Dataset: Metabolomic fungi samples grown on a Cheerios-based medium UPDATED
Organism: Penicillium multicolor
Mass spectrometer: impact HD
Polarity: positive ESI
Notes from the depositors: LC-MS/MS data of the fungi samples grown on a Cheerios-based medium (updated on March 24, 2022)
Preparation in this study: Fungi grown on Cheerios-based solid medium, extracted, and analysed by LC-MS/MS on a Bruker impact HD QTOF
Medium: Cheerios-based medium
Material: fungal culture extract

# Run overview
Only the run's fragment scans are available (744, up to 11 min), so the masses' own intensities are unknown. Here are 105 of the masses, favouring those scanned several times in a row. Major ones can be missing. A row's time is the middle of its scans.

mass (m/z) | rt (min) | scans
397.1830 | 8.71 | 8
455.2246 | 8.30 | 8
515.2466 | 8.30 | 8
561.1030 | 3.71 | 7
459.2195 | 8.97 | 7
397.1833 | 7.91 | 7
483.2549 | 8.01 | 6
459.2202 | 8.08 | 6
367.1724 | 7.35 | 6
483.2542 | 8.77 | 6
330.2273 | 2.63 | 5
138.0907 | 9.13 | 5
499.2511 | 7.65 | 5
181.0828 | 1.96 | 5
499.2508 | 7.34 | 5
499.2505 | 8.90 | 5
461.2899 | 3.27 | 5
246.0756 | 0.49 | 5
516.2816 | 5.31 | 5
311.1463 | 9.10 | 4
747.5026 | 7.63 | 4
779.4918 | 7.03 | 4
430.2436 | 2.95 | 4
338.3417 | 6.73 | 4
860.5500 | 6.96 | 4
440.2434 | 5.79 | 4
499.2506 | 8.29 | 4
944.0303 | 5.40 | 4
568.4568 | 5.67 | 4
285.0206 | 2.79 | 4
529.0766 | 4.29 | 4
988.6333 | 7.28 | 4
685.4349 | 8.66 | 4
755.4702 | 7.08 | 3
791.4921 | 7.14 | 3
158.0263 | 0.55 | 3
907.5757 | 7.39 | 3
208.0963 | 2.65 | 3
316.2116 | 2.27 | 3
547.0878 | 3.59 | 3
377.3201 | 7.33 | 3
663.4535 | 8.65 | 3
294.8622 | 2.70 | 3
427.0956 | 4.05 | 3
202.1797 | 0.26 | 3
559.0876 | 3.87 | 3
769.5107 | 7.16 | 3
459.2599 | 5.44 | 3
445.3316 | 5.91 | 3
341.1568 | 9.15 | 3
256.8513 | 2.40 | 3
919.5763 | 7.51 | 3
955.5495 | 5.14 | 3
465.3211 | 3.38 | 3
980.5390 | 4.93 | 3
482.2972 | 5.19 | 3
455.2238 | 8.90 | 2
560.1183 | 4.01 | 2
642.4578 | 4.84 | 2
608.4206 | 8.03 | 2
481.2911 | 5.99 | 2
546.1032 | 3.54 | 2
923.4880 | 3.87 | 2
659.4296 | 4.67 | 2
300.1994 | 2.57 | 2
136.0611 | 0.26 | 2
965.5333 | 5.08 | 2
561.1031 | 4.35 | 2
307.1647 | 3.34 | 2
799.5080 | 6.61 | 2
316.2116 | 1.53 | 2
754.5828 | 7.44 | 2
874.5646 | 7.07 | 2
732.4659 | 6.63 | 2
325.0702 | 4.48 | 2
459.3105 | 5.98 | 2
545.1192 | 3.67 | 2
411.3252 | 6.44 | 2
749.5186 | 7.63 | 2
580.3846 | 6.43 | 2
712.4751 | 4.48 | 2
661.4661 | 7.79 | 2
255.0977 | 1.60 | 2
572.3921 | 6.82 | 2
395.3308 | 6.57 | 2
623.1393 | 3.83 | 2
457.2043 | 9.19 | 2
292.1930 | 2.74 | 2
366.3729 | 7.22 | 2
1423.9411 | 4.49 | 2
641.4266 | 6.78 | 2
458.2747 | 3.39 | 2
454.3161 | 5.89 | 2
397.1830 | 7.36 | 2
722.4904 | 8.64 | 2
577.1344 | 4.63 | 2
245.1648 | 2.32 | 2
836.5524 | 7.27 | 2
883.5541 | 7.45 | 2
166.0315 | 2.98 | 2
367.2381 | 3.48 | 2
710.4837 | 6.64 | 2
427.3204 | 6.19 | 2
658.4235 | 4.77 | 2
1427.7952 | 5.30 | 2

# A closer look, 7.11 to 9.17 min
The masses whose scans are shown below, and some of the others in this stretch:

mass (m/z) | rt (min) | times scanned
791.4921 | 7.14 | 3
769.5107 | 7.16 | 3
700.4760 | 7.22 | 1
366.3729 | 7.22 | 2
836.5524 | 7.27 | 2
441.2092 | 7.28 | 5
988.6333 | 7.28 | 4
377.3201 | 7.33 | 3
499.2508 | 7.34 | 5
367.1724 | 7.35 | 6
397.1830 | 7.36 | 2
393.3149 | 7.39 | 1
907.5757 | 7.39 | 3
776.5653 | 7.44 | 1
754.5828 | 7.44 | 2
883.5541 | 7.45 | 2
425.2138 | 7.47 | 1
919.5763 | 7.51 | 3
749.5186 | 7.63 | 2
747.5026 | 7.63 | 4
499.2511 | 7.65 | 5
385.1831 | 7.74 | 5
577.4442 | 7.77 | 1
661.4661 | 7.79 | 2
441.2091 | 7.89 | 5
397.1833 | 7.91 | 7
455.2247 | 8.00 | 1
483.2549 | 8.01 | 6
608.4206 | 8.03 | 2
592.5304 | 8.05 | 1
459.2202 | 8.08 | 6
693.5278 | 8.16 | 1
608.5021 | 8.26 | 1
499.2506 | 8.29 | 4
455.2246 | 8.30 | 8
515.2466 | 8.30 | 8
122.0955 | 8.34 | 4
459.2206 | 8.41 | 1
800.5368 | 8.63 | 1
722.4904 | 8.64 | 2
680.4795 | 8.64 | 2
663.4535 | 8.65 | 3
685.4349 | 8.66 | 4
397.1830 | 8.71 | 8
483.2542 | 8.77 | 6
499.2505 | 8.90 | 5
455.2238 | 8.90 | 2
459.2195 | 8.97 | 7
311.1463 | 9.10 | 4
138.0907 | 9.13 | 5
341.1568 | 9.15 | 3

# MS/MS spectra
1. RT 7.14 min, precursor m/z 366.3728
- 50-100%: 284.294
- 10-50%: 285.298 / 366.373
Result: [M+H]+ of C24H47NO; probably N-cyclohexyloctadecanamide, CCCCCCCCCCCCCCCCCC(=O)NC1CCCCC1 or a near isomer. Likely class: Fatty Acyls.
Annotated peaks:
  366.373 precursor
  284.294 C18H38NO+

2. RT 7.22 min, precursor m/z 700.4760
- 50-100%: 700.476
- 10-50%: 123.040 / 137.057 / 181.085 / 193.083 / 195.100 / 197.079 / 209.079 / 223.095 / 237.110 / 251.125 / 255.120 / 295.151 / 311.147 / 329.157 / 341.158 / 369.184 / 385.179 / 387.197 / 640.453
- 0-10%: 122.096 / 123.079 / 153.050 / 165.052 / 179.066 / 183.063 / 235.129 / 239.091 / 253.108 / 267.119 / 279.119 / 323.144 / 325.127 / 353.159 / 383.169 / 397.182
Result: Losses from the precursor: C2H4O2 to 640.453. By mass alone: 122.096 C8H12N+.

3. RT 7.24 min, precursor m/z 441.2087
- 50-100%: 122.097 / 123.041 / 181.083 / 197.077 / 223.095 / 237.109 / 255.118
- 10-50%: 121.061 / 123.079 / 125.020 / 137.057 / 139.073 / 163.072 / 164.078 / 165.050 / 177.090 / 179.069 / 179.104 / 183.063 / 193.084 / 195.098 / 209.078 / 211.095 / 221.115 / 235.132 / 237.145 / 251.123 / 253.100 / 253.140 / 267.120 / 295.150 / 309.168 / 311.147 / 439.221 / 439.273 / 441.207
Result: Likely formula C20H34O9 ([M+Na]+, ion C20H34NaO9+). A better scan would help confirm this.
Annotated peaks:
  441.207 precursor
  309.168 C17H25O5+
  295.150 C14H24NaO5+
  267.120 C12H20NaO5+
  253.140 C12H22NaO4+
  237.145 C12H22NaO3+
  237.109 C11H18NaO4+
  235.132 C14H19O3+
  223.095 C12H15O4+
  221.115 C11H18NaO3+
  209.078 C9H14NaO4+
  197.077 C8H14NaO4+
  195.098 C9H16NaO3+
  183.063 C7H12NaO4+
  181.083 C8H14NaO3+
  179.104 C9H16NaO2+
  179.069 C10H11O3+
  177.090 C11H13O2+
  163.072 C8H12NaO2+
  139.073 C6H12NaO2+
  137.057 C6H10NaO2+
  125.020 C4H6NaO3+
  121.061 C6H10NaO+

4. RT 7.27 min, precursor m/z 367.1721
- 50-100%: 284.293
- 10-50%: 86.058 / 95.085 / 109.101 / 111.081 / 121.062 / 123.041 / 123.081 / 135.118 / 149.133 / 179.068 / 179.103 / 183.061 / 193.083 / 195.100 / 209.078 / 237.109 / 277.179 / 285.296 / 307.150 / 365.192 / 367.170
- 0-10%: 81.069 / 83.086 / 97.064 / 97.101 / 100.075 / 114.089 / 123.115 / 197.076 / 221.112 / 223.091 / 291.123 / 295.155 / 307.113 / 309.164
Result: Ion formula probably C17H28NaO7+. The call may need more than this one scan.
Annotated peaks:
  367.170 precursor
  307.150 C15H24NaO5+
  307.113 C14H20NaO6+
  237.109 C11H18NaO4+
  209.078 C9H14NaO4+
  195.100 C11H15O3+
  193.083 C9H14NaO3+
  179.103 C9H16NaO2+
  179.068 C8H12NaO3+
  123.115 C9H15+
  121.062 C6H10NaO+
  111.081 C7H11O+
  109.101 C8H13+
  97.101 C7H13+
  97.064 C6H9O+
  95.085 C7H11+
  83.086 C6H11+
  81.069 C6H9+

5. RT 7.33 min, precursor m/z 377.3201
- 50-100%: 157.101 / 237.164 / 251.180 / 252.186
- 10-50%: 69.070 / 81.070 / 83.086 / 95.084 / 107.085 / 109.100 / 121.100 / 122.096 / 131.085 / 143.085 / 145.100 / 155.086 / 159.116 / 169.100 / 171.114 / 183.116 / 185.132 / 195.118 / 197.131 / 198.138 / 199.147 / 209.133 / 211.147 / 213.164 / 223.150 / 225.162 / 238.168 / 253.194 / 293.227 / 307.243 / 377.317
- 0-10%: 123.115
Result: Ion formula probably C28H41+.
Possible structures (probability):
  CC(C)C(C)C=CC(C)C1CC=C2C3=C(CCC21C)C1(C)CCC(O)CC1=CC3 as [M+H-H2O]+ (8%)
  CC(C)C(C)C=CC(C)C1CCC2C3=CC=C4C=CCCC4(C)C3=CCC21C as [M+H]+ (7%)
  other (85%)
Annotated peaks:
  377.317 precursor
  253.194 C19H25+
  252.186 C19H24+•
  237.164 C18H21+
  225.162 C17H21+
  211.147 C16H19+
  199.147 C15H19+
  197.131 C15H17+
  185.132 C14H17+
  183.116 C14H15+
  169.100 C13H13+
  159.116 C12H15+
  157.101 C12H13+
  155.086 C12H11+
  145.100 C11H13+
  143.085 C11H11+
  131.085 C10H11+
  109.100 C8H13+
  107.085 C8H11+
  83.086 C6H11+
  81.070 C6H9+
  69.070 C5H9+

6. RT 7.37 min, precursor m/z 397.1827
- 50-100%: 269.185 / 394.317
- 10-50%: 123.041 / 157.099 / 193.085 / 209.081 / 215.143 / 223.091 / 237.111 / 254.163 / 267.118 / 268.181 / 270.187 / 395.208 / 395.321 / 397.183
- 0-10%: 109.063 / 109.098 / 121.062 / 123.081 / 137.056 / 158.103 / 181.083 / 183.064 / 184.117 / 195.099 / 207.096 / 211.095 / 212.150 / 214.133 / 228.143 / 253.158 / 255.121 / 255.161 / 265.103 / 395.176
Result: Ion formula probably C18H30NaO8+.

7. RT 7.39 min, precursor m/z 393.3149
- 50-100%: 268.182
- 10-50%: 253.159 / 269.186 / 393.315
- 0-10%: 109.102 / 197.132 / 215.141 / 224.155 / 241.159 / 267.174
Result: Likely formula C28H40O ([M+H]+, ion C28H41O+). A better scan would help confirm this.
Annotated peaks:
  393.315 precursor
  268.182 C19H24O+•
  253.159 C18H21O+
  215.141 C15H19O+
  197.132 C15H17+
  109.102 C8H13+

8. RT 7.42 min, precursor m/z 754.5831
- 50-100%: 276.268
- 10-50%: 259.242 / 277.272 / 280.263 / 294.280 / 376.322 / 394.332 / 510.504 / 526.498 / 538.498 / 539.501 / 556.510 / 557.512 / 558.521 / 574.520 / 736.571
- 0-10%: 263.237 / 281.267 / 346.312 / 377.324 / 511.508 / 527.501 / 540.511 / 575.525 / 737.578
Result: Likely formula C43H79NO9 ([M+H]+, ion C43H80NO9+).
Annotated peaks:
  736.571 C43H78NO8+
  558.521 C37H68NO2+
  540.511 C37H66NO+
  526.498 C36H64NO+
  280.263 C18H34NO+
  276.268 C19H34N+
  263.237 C18H31O+

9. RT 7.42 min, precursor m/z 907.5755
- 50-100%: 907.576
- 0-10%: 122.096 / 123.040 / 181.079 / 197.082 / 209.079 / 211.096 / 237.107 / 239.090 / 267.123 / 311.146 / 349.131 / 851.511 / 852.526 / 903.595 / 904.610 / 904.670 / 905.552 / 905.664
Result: Ion formula probably C48H84NaO14+. A better scan would help confirm this.

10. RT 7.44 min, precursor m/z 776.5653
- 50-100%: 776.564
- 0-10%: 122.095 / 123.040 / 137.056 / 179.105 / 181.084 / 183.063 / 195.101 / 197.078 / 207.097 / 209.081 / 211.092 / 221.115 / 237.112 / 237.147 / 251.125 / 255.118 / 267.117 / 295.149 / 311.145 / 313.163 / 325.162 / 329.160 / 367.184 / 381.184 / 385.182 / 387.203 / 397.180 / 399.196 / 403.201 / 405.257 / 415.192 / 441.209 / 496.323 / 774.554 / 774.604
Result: Comes out with scan 8, and the two masses fit one molecule, C43H79NO9, as [M+H]+ there and [M+Na]+ here. So this ion is probably C43H79NNaO9+.
Annotated peaks:
  776.564 precursor
  496.323 C25H47NNaO7+
  415.192 C18H32NaO9+
  405.257 C31H33+
  397.180 C18H30NaO8+
  387.203 C22H29NO5+•
  329.160 C19H23NO4+•
  313.163 C16H25O6+
  311.145 C14H24NaO6+
  267.117 C21H15+
  255.118 C11H20NaO5+
  251.125 C12H20NaO4+
  237.147 C14H21O3+
  237.112 C13H17O4+
  221.115 C13H17O3+
  209.081 C11H13O4+
  197.078 C8H14NaO4+
  195.101 C11H15O3+
  183.063 C7H12NaO4+
  181.084 C8H14NaO3+
  179.105 C11H15O2+
  137.056 C6H10NaO2+
  122.095 C8H12N+

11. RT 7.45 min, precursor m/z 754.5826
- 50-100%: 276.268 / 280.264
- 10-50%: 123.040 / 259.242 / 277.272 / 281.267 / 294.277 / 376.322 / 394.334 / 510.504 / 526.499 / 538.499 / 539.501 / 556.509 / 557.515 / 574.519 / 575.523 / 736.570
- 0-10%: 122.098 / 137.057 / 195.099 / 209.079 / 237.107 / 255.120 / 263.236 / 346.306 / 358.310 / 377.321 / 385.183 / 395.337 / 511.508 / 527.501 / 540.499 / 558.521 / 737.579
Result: Likely formula C43H79NO9 ([M+H]+, ion C43H80NO9+).

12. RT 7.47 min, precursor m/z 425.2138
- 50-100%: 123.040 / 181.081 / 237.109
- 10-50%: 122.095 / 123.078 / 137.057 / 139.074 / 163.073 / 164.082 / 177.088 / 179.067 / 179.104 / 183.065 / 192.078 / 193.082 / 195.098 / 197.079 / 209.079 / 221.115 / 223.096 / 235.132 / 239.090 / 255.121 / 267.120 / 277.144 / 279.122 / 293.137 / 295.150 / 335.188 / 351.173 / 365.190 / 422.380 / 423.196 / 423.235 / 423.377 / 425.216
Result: Likely formula C20H34O8 ([M+Na]+, ion C20H34NaO8+).
Annotated peaks:
  425.216 precursor
  365.190 C18H30NaO6+
  295.150 C14H24NaO5+
  267.120 C12H20NaO5+
  255.121 C13H19O5+
  239.090 C12H15O5+
  237.109 C11H18NaO4+
  235.132 C14H19O3+
  223.096 C12H15O4+
  209.079 C11H13O4+
  197.079 C10H13O4+
  195.098 C9H16NaO3+
  183.065 C9H11O4+
  179.104 C9H16NaO2+
  179.067 C8H12NaO3+
  177.088 C9H14NaO2+
  164.082 C10H12O2+•
  163.073 C8H12NaO2+
  137.057 C6H10NaO2+

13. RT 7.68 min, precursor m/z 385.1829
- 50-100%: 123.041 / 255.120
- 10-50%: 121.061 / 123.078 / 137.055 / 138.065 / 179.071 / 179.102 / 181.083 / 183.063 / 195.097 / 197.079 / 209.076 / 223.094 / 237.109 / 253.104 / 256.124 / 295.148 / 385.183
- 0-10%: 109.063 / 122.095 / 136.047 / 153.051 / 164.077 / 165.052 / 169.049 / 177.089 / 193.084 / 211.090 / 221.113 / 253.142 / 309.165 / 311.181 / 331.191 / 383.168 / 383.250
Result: Ion formula probably C17H30NaO8+.
Annotated peaks:
  385.183 precursor
  311.181 C15H28NaO5+
  309.165 C15H26NaO5+
  253.142 C14H21O4+
  253.104 C11H18NaO5+
  237.109 C11H18NaO4+
  223.094 C10H16NaO4+
  221.113 C11H18NaO3+
  193.084 C9H14NaO3+
  183.063 C7H12NaO4+
  181.083 C8H14NaO3+
  169.049 C8H9O4+
  165.052 C7H10NaO3+
  153.051 C6H10NaO3+
  121.061 C6H10NaO+

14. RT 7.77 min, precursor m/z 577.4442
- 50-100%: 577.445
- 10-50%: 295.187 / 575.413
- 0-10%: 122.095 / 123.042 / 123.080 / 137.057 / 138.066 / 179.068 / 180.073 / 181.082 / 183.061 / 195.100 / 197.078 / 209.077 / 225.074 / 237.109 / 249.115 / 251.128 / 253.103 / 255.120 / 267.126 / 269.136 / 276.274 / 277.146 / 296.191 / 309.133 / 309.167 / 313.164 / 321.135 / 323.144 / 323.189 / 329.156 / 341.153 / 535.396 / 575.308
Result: Losses from the precursor: C3H6 to 535.396. By mass alone: 138.066 C6H8N3O+.

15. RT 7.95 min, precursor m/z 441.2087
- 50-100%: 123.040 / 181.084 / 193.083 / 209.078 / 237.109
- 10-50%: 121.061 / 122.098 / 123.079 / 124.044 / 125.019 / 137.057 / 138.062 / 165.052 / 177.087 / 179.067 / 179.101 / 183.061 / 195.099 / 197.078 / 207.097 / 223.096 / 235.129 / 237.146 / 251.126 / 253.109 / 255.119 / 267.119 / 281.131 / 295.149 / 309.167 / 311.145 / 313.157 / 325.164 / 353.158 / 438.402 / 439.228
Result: Likely formula C20H34O9 ([M+Na]+, ion C20H34NaO9+). A better scan would help confirm this.
Annotated peaks:
  353.158 C18H25O7+
  325.164 C17H25O6+
  311.145 C14H24NaO6+
  267.119 C12H20NaO5+
  255.119 C11H20NaO5+
  251.126 C14H19O4+
  237.146 C12H22NaO3+
  237.109 C11H18NaO4+
  235.129 C12H20NaO3+
  223.096 C12H15O4+
  209.078 C9H14NaO4+
  197.078 C8H14NaO4+
  195.099 C9H16NaO3+
  193.083 C9H14NaO3+
  183.061 C7H12NaO4+
  179.067 C8H12NaO3+
  165.052 C7H10NaO3+
  137.057 C6H10NaO2+
  121.061 C6H10NaO+

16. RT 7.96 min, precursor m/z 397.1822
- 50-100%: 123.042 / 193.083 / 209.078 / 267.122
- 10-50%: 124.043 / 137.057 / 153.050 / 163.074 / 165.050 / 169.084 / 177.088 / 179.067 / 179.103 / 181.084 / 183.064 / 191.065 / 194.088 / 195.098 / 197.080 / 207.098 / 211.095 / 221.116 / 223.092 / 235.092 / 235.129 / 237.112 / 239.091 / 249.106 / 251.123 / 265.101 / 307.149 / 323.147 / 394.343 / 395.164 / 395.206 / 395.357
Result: Likely formula C18H30O8 ([M+Na]+, ion C18H30NaO8+).
Annotated peaks:
  323.147 C17H23O6+
  307.149 C15H24NaO5+
  267.122 C14H19O5+
  251.123 C12H20NaO4+
  239.091 C12H15O5+
  237.112 C13H17O4+
  235.129 C12H20NaO3+
  235.092 C11H16NaO4+
  221.116 C13H17O3+
  211.095 C11H15O4+
  209.078 C9H14NaO4+
  207.098 C10H16NaO3+
  197.080 C10H13O4+
  195.098 C9H16NaO3+
  193.083 C9H14NaO3+
  183.064 C9H11O4+
  181.084 C8H14NaO3+
  179.103 C9H16NaO2+
  179.067 C8H12NaO3+
  177.088 C9H14NaO2+
  137.057 C6H10NaO2+

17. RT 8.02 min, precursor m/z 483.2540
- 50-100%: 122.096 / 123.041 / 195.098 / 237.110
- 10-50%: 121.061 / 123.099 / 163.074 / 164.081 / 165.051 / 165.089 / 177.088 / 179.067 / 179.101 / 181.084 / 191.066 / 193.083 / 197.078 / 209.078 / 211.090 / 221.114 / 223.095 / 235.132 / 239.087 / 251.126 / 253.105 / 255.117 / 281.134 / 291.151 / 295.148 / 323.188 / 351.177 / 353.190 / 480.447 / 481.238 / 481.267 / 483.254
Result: Ion formula probably C23H40NaO9+. A better scan would help confirm this.
Annotated peaks:
  483.254 precursor
  351.177 C17H28NaO6+
  281.134 C13H22NaO5+
  255.117 C20H15+
  253.105 C11H18NaO5+
  239.087 C10H16NaO5+
  237.110 C13H17O4+
  235.132 C14H19O3+
  223.095 C12H15O4+
  221.114 C11H18NaO3+
  209.078 C9H14NaO4+
  197.078 C8H14NaO4+
  195.098 C9H16NaO3+
  193.083 C9H14NaO3+
  181.084 C8H14NaO3+
  179.067 C8H12NaO3+
  177.088 C9H14NaO2+
  165.051 C7H10NaO3+
  163.074 C10H11O2+
  121.061 C6H10NaO+

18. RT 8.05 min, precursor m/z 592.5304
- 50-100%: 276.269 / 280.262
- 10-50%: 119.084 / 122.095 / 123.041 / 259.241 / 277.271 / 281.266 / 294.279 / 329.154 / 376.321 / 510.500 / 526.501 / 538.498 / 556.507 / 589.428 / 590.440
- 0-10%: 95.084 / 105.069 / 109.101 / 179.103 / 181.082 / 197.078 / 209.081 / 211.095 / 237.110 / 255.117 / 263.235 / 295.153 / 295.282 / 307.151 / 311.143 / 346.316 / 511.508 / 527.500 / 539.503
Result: Losses from the precursor: 2 H2O to 556.507, 3 H2O to 538.498. By mass alone: 122.095 C8H12N+, 109.101 C8H13+, 105.069 C8H9+.

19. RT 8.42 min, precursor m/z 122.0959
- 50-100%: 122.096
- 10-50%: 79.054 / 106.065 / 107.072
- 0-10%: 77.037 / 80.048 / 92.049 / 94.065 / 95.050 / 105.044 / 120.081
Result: The ion is C8H12N+. Likely class: Pyridines and derivatives.
Annotated peaks:
  122.096 precursor
  107.072 C7H9N+•
  106.065 C7H8N+
  94.065 C6H8N+
  92.049 C6H6N+
  79.054 C6H7+

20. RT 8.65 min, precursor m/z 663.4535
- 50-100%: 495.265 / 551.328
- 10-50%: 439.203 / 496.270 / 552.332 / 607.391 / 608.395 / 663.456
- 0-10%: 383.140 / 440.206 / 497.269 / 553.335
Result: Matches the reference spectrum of Tris(2,4-di-tert-butylphenyl)phosphate. Formula C42H63O4P, ion [M+H]+, structure CC(C)(C)c1ccc(OP(=O)(Oc2ccc(C(C)(C)C)cc2C(C)(C)C)Oc2ccc(C(C)(C)C)cc2C(C)(C)C)c(C(C)(C)C)c1. Belongs to Organic acids and derivatives / Organic phosphoric acids and derivatives.
Annotated peaks:
  663.456 precursor
  607.391 C38H56O4P+
  551.328 C34H48O4P+
  495.265 C30H40O4P+
  439.203 C26H32O4P+
  383.140 C22H24O4P+

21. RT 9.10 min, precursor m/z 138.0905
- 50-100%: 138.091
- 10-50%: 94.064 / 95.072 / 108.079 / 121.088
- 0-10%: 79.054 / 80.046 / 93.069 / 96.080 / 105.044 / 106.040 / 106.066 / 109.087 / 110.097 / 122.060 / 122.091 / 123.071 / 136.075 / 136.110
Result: Likely formula C8H11NO ([M+H]+, ion C8H12NO+).
Annotated peaks:
  138.091 precursor
  122.060 C7H8NO+
  121.088 C8H11N+•
  96.080 C6H10N+
  94.064 C6H8N+
  93.069 C7H9+
  79.054 C6H7+

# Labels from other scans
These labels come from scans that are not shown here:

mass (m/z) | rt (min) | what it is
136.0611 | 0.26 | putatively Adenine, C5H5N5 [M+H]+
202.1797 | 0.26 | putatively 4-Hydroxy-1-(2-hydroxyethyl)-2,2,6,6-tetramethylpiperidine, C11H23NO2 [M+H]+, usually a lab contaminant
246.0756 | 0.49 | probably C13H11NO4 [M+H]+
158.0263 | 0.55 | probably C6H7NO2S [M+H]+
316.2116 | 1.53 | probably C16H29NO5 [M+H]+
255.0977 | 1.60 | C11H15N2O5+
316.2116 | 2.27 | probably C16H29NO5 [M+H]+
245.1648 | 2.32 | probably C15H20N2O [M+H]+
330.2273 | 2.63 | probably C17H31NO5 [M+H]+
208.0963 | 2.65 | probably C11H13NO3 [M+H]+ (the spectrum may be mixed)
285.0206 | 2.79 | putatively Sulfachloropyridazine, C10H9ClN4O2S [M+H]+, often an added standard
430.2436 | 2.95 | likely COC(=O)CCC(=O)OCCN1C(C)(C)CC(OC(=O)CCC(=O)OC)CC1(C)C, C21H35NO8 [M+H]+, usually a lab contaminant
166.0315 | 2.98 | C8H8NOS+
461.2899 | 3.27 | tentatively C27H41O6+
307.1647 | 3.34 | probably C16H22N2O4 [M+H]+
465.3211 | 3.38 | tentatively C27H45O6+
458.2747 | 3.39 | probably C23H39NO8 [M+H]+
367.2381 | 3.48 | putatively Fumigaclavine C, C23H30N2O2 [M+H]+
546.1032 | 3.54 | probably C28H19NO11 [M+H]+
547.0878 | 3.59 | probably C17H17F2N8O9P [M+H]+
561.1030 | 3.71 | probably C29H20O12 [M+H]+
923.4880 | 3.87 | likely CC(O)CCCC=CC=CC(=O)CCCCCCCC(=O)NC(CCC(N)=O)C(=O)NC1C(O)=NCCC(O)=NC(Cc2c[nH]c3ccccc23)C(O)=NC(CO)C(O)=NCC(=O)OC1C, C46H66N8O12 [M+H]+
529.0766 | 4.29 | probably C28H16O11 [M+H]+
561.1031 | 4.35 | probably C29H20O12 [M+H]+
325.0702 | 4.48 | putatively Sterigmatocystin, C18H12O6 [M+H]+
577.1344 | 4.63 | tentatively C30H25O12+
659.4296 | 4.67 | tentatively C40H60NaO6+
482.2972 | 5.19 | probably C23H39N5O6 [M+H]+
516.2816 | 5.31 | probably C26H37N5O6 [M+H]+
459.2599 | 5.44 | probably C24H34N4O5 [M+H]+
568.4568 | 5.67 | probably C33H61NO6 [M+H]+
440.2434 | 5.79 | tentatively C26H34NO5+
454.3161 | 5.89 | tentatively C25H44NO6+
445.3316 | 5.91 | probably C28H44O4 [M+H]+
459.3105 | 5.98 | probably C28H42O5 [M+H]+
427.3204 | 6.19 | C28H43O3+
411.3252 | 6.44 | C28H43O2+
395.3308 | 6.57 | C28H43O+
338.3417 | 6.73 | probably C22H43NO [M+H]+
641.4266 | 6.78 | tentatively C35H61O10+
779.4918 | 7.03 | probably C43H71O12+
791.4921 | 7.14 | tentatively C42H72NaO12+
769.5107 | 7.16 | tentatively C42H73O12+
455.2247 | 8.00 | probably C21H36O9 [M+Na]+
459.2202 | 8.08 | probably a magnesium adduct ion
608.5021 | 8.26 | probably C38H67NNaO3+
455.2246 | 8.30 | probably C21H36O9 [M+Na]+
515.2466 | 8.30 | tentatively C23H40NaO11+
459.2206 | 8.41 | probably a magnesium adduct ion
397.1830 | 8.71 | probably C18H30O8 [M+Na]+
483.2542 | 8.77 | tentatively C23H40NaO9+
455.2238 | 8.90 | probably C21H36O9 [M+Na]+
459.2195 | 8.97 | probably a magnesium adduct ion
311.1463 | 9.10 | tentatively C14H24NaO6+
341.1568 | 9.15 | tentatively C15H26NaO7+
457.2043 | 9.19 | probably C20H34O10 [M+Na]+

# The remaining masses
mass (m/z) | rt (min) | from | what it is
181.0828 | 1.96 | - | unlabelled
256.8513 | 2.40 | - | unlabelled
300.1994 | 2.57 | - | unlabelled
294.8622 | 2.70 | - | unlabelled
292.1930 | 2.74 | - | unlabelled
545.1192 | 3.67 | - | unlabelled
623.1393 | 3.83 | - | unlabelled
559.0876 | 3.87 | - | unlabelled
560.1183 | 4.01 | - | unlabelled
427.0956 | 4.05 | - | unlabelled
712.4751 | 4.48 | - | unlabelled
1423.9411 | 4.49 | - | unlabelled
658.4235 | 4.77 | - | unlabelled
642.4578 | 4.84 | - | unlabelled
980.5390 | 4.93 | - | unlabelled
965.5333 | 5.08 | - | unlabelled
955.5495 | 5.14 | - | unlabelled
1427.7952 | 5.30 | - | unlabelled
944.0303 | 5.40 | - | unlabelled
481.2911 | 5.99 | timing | probably [M+Na]+ of the molecule that gives 459.3105 (C28H42O5)
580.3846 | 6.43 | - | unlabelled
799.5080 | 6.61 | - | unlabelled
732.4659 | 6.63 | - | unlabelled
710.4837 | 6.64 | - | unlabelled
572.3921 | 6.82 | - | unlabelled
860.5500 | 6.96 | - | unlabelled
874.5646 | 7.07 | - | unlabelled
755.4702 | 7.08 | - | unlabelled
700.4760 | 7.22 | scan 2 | unlabelled
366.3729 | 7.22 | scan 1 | likely N-cyclohexyloctadecanamide or an isomer, C24H47NO [M+H]+, usually a lab contaminant
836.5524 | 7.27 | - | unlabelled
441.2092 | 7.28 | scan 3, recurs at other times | probably C20H34O9 [M+Na]+ (perhaps background, or a peak's tail)
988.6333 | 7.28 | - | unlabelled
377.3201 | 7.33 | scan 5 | tentatively C28H41+
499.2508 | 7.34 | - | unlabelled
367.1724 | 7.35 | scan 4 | tentatively C17H28NaO7+
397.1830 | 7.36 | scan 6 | tentatively C18H30NaO8+
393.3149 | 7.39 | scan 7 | probably C28H40O [M+H]+
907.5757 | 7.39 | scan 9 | tentatively C48H84NaO14+
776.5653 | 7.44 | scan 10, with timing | probably [M+Na]+ of the molecule that gives 754.5828 (C43H79NO9)
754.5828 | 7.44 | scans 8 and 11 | probably C43H79NO9 [M+H]+
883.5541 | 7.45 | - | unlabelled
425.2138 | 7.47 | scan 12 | probably C20H34O8 [M+Na]+
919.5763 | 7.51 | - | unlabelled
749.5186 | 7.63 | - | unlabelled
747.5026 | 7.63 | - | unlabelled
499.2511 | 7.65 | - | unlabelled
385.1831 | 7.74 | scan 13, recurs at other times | tentatively C17H30NaO8+ (perhaps background, or a peak's tail)
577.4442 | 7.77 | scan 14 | unlabelled
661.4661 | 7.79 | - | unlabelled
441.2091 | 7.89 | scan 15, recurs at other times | probably C20H34O9 [M+Na]+ (perhaps background, or a peak's tail)
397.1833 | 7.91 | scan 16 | probably C18H30O8 [M+Na]+
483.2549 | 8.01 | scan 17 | tentatively C23H40NaO9+
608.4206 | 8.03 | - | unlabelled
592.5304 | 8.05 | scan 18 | unlabelled
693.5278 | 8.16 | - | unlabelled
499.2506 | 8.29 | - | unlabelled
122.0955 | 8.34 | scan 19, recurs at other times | C8H12N+ (perhaps background, or a peak's tail)
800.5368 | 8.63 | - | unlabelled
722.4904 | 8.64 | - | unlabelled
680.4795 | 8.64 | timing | probably [M+NH4]+ of the molecule that gives 663.4535 (putatively Tris(2,4-di-tert-butylphenyl)phosphate), usually a lab contaminant
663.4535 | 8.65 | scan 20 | putatively Tris(2,4-di-tert-butylphenyl)phosphate, C42H63O4P [M+H]+, usually a lab contaminant
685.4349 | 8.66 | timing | probably [M+Na]+ of the molecule that gives 663.4535 (putatively Tris(2,4-di-tert-butylphenyl)phosphate), usually a lab contaminant
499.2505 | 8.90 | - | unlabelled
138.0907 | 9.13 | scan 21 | probably C8H11NO [M+H]+

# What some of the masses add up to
- At 5.98 min, 2 masses probably come from one molecule, C28H42O5: 459.3105 [M+H]+ and 481.2911 [M+Na]+.
- At 7.44 min, 2 masses probably come from one molecule, C43H79NO9: 754.5828 [M+H]+ and 776.5653 [M+Na]+.
- At 8.65 min, 3 masses probably come from one molecule, putatively Tris(2,4-di-tert-butylphenyl)phosphate (C42H63O4P), usually a lab contaminant: 663.4535 [M+H]+, 685.4349 [M+Na]+ and 680.4795 [M+NH4]+.